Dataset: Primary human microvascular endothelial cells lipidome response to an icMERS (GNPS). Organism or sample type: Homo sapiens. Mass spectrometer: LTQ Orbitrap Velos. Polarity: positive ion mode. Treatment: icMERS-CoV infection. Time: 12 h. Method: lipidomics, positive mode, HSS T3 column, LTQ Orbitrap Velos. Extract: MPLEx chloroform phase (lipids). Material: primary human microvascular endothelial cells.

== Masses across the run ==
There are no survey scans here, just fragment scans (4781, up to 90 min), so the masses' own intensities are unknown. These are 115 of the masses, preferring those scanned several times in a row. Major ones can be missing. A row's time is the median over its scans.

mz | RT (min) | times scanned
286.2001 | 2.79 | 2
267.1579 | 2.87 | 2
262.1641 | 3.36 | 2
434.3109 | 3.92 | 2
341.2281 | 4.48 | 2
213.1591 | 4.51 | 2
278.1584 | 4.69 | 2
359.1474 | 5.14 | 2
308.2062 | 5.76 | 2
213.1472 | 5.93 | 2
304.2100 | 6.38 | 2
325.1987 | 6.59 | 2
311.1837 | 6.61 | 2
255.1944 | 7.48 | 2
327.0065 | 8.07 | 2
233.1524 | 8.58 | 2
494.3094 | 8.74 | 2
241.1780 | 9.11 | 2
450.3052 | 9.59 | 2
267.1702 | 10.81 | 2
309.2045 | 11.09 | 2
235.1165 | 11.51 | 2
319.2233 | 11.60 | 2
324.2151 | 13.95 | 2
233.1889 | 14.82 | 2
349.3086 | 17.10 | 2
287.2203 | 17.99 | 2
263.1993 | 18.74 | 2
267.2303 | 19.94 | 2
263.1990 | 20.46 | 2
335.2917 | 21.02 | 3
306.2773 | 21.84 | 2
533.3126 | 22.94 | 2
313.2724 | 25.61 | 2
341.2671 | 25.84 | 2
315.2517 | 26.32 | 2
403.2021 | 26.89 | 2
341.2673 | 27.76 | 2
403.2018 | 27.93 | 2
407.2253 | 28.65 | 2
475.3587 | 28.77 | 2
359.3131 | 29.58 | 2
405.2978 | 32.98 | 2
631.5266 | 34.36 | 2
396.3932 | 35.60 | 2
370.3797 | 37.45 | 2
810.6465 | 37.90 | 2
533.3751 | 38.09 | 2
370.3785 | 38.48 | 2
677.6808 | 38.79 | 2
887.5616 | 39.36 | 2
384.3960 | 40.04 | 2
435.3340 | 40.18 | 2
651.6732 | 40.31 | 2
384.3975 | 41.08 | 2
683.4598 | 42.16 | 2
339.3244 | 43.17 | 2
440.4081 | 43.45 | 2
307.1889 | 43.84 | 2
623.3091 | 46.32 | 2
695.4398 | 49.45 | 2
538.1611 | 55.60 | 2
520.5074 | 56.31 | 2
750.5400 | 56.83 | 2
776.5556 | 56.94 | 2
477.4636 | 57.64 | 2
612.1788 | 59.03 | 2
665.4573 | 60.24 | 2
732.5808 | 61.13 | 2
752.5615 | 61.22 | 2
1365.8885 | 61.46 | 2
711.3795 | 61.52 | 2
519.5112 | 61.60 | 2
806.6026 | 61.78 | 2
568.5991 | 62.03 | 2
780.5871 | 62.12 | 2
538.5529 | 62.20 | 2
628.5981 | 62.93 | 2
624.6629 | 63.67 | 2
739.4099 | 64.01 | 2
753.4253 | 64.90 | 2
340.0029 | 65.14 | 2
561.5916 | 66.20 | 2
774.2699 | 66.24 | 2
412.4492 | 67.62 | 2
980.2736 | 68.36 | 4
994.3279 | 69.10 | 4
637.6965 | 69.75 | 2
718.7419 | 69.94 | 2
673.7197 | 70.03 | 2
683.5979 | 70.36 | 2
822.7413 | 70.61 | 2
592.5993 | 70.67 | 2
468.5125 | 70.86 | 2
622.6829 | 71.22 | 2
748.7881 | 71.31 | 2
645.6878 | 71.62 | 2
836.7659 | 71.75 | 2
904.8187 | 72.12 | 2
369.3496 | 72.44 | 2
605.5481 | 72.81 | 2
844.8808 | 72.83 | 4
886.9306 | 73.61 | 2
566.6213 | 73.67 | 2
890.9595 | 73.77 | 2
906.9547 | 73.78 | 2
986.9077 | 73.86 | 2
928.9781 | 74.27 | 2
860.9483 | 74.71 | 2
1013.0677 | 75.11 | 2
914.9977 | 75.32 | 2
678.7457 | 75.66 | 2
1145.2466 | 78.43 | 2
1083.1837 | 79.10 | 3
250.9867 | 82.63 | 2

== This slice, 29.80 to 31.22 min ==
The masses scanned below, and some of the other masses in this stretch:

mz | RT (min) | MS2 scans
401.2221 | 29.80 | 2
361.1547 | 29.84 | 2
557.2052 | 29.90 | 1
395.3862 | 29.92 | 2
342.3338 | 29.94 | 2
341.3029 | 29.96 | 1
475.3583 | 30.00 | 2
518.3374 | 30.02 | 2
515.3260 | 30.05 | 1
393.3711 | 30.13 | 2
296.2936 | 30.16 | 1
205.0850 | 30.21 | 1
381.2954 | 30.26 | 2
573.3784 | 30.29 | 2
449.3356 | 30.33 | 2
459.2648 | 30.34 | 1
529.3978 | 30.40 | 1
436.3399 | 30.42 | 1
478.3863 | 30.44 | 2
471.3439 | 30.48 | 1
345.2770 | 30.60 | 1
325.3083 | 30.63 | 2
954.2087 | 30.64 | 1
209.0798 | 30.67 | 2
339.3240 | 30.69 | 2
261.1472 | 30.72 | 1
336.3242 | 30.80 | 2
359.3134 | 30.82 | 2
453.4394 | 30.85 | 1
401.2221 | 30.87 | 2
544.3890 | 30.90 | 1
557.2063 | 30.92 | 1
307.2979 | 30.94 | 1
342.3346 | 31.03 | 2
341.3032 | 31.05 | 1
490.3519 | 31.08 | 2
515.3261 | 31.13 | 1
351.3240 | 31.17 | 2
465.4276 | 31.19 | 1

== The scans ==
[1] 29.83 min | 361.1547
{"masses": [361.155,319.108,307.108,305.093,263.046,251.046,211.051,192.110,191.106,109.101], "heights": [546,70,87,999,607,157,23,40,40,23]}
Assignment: Neutral losses: C4H8 to 305.093. Tentative formulas, best first: C20H26O4P+, score 0.80; C21H26ClO3+, score 0.13. If right, neutral C20H25O4P, [M+H]+. Assuming C20H26O4P+: assigned ions: 319.108 C17H20O4P+, 307.108 C16H20O4P+, 305.093 C16H18O4P+, 263.046 C13H12O4P+, 251.046 C12H12O4P+.

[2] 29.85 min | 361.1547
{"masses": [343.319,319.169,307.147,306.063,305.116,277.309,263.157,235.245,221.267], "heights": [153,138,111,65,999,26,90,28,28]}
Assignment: Tentative formulas, best first: C22H21N2O3+, score 0.08.

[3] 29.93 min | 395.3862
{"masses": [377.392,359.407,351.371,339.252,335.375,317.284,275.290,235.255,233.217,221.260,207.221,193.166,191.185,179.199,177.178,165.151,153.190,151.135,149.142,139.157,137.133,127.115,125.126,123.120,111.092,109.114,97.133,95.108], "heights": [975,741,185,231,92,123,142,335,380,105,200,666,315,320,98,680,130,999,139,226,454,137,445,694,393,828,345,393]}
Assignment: Ion formula C26H51O2+; adduct and structure open. This scan alone may not settle the call. Much of the strong signal is not assigned to this ion.

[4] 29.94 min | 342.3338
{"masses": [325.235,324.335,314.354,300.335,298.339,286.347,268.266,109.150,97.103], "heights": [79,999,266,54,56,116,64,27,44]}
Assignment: Ion formula probably C21H44NO2+. This scan alone may not settle the call. Much of the strong signal is not assigned to this ion.

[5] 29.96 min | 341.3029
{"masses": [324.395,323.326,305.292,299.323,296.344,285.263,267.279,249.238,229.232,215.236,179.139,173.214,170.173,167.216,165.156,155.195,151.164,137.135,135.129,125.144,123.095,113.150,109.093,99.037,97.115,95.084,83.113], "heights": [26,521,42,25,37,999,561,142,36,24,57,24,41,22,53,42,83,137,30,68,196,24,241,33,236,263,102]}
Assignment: Ion formula probably C21H41O3+. This scan alone may not settle the call.

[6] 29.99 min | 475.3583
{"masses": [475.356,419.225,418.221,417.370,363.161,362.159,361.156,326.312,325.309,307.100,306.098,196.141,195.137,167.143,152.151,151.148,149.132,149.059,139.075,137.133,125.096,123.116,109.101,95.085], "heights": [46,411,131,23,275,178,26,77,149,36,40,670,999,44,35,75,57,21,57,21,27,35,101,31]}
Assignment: By mass alone: 151.148 C11H19+, 149.132 C11H17+, 109.101 C8H13+.

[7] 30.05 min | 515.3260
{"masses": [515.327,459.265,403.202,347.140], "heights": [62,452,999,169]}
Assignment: Ion C31H48O4P+, likely [M+H]+ of C31H47O4P; structure open. (p = 0.85).
Annotated peaks: m/z 515.327 precursor; m/z 459.265 C27H40O4P+; m/z 403.202 C23H32O4P+; m/z 347.140 C19H24O4P+

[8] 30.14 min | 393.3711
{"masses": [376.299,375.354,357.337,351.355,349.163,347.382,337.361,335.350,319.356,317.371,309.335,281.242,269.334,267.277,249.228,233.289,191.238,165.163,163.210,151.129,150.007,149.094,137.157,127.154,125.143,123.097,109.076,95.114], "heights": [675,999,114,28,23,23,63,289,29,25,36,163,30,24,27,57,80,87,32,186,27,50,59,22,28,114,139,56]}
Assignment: Ion formula probably C26H49O2+. Much of the strong signal is not assigned to this ion.

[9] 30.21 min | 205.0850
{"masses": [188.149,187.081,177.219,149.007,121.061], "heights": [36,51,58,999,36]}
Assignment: Ion formula probably C12H13O3+. Much of the strong signal is not assigned to this ion.

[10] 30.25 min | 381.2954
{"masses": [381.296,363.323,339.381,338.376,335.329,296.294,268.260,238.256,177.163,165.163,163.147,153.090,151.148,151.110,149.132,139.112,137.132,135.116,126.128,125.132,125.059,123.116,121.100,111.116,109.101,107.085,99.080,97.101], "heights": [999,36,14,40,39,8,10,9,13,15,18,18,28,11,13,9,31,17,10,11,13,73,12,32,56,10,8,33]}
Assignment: Ion formula probably C21H42NaO4+. (p = 0.78).
Annotated peaks: m/z 381.296 precursor; m/z 177.163 C13H21+; m/z 165.163 C12H21+; m/z 163.147 C12H19+; m/z 153.090 C9H13O2+; m/z 151.148 C11H19+; m/z 149.132 C11H17+; m/z 137.132 C10H17+; m/z 135.116 C10H15+; m/z 125.132 C9H17+; m/z 125.059 C7H9O2+; m/z 123.116 C9H15+; m/z 121.100 C9H13+; m/z 111.116 C8H15+; m/z 109.101 C8H13+; m/z 107.085 C8H11+; m/z 99.080 C6H11O+; m/z 97.101 C7H13+

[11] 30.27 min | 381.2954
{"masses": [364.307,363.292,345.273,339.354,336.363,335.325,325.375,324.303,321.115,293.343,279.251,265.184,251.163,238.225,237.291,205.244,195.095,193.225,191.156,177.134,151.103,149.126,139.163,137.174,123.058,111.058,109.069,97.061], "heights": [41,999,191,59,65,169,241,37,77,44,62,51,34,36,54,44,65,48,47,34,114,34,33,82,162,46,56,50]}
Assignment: Ion formula probably C21H42NaO4+. This scan alone may not settle the call.

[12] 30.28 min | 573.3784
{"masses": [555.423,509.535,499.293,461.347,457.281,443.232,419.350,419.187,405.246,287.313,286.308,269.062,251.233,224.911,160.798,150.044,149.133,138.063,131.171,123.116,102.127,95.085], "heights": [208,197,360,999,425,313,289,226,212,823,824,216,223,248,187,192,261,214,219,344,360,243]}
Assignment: By mass alone: 123.116 C9H15+, 102.127 C6H16N+, 95.085 C7H11+.

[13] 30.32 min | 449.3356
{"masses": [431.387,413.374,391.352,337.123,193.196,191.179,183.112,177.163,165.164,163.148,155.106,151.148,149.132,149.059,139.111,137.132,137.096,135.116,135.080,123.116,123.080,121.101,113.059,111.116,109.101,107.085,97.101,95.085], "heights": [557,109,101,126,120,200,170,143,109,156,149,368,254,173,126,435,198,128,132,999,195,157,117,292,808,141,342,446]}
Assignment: By mass alone: 165.164 C12H21+, 163.148 C12H19+, 155.106 C9H15O2+, 151.148 C11H19+, 149.132 C11H17+, 137.132 C10H17+, 137.096 C9H13O+, 135.116 C10H15+, 135.080 C9H11O+, 123.116 C9H15+, 123.080 C8H11O+, 121.101 C9H13+, 111.116 C8H15+, 109.101 C8H13+, 107.085 C8H11+, 97.101 C7H13+, 95.085 C7H11+.

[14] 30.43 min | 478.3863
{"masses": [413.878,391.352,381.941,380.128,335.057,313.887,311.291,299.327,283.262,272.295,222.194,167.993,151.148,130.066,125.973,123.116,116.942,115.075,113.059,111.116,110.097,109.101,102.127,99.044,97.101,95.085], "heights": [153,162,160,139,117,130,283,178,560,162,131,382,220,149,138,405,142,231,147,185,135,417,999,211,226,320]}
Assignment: Ion formula probably C29H52NO4+. (p = 0.69).
Annotated peaks: m/z 283.262 C18H35O2+; m/z 272.295 C17H38NO+; m/z 151.148 C11H19+; m/z 123.116 C9H15+; m/z 115.075 C6H11O2+; m/z 113.059 C6H9O2+; m/z 111.116 C8H15+; m/z 110.097 C7H12N+; m/z 109.101 C8H13+; m/z 102.127 C6H16N+; m/z 99.044 C5H7O2+; m/z 97.101 C7H13+; m/z 95.085 C7H11+

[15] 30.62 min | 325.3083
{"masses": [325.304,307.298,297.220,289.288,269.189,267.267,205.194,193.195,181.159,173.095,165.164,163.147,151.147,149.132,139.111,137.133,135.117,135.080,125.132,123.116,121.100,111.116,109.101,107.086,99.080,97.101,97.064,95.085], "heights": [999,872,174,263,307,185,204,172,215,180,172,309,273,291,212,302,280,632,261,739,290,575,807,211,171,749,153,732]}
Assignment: Ion C21H41O2+, likely [M+H]+ of C21H40O2; structure open. (p = 0.90). Likely class: Fatty Acyls.
Annotated peaks: m/z 307.298 C21H39O+; m/z 289.288 C21H37+; m/z 267.267 C18H35O+; m/z 193.195 C14H25+; m/z 181.159 C12H21O+; m/z 165.164 C12H21+; m/z 163.147 C12H19+; m/z 151.147 C11H19+; m/z 149.132 C11H17+; m/z 139.111 C9H15O+; m/z 137.133 C10H17+; m/z 135.117 C10H15+; m/z 125.132 C9H17+; m/z 123.116 C9H15+; m/z 121.100 C9H13+; m/z 111.116 C8H15+; m/z 109.101 C8H13+; m/z 107.086 C8H11+; m/z 99.080 C6H11O+; m/z 97.101 C7H13+; m/z 97.064 C6H9O+; m/z 95.085 C7H11+

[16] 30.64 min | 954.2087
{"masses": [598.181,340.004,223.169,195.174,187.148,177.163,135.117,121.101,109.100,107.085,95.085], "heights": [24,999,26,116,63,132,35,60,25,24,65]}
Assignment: By mass alone: 121.101 C9H13+, 95.085 C7H11+.

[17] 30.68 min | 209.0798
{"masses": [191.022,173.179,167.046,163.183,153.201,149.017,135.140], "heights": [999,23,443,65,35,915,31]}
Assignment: Ion formula C11H13O4+; adduct and structure open. This scan alone may not settle the call. Much of the strong signal is not assigned to this ion.

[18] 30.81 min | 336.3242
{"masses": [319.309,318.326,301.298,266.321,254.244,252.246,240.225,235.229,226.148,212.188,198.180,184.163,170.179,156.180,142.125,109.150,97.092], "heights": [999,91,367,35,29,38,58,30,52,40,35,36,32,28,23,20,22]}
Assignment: Ion formula C22H42NO+; adduct and structure open. This scan alone may not settle the call. Much of the strong signal is not assigned to this ion.

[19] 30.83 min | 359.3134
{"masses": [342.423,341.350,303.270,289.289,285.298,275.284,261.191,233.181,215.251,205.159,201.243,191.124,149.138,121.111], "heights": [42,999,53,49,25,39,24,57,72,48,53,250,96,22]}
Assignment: Ion formula C21H43O4+; adduct and structure open. This scan alone may not settle the call.

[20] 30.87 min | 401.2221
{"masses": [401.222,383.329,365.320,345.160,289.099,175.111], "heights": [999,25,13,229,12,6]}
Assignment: Neutral losses: C4H8 to 345.160. Tentative formulas, best first: C24H34O3P+, score 0.10.

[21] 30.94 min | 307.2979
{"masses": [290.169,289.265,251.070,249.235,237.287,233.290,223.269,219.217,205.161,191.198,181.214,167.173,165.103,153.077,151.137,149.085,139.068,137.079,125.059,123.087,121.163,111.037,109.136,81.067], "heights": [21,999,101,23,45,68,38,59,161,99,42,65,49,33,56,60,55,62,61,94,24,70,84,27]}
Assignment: Ion formula C21H39O+; adduct and structure open. This scan alone may not settle the call. Much of the strong signal is not assigned to this ion.

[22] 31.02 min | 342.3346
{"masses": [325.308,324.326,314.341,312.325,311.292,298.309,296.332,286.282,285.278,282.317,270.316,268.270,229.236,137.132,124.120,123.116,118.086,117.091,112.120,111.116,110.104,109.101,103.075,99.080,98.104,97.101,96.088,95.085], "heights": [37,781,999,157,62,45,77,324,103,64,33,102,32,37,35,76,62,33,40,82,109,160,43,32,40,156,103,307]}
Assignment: Ion formula probably C21H44NO2+. (p = 0.51).
Annotated peaks: m/z 324.326 C21H42NO+; m/z 314.341 C20H44NO+; m/z 312.325 C20H42NO+; m/z 311.292 C20H39O2+; m/z 298.309 C19H40NO+; m/z 285.278 C18H37O2+; m/z 123.116 C9H15+; m/z 118.086 C5H12NO2+; m/z 111.116 C8H15+; m/z 109.101 C8H13+; m/z 103.075 C5H11O2+; m/z 97.101 C7H13+; m/z 95.085 C7H11+

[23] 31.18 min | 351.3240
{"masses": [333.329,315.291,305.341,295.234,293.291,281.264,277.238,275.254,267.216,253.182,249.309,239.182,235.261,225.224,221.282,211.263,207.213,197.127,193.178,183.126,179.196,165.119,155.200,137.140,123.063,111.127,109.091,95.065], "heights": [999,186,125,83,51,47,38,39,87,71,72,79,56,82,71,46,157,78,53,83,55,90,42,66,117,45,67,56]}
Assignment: Ion formula C23H43O2+; adduct and structure open. This scan alone may not settle the call. Much of the strong signal is not assigned to this ion.

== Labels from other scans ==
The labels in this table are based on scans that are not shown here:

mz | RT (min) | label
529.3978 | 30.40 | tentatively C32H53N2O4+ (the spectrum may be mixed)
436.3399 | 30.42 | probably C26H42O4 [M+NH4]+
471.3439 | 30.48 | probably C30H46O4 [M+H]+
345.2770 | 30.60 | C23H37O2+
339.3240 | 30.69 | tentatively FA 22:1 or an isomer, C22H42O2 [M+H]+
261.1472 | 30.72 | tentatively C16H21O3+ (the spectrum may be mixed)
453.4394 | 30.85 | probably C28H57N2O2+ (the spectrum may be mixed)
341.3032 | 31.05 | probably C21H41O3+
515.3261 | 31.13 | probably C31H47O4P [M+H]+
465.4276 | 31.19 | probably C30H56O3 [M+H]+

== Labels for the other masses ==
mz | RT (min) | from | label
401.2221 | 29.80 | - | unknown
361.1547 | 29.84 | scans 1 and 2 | unknown
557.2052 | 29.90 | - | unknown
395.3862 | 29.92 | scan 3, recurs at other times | probably C26H51O2+ (the spectrum may be mixed) (perhaps background, or a peak's tail)
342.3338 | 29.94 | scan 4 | tentatively C21H44NO2+ (the spectrum may be mixed)
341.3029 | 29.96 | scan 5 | tentatively C21H41O3+
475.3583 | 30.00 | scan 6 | unknown
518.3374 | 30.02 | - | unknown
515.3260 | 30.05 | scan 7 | probably C31H47O4P [M+H]+
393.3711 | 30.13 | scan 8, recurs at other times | tentatively C26H49O2+ (the spectrum may be mixed) (perhaps background, or a peak's tail)
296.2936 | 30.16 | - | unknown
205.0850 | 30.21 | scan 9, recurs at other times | tentatively C12H13O3+ (the spectrum may be mixed) (perhaps background, or a peak's tail)
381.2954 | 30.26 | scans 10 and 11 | tentatively C21H42NaO4+
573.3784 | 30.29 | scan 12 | unknown
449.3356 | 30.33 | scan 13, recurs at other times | unknown (perhaps background, or a peak's tail)
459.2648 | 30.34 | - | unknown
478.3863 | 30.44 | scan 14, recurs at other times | tentatively C29H52NO4+ (perhaps background, or a peak's tail)
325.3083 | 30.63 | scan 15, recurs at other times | probably C21H40O2 [M+H]+ (perhaps background, or a peak's tail)
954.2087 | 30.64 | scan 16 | unknown
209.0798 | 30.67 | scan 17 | probably C11H13O4+ (the spectrum may be mixed)
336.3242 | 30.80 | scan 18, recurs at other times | probably C22H42NO+ (the spectrum may be mixed) (perhaps background, or a peak's tail)
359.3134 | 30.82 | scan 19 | probably C21H43O4+
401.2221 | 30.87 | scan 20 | unknown
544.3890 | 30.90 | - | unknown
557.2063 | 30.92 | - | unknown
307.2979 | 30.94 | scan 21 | probably C21H39O+ (the spectrum may be mixed)
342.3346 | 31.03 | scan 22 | tentatively C21H44NO2+
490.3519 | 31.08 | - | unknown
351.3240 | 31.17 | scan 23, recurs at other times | probably C23H43O2+ (the spectrum may be mixed) (perhaps background, or a peak's tail)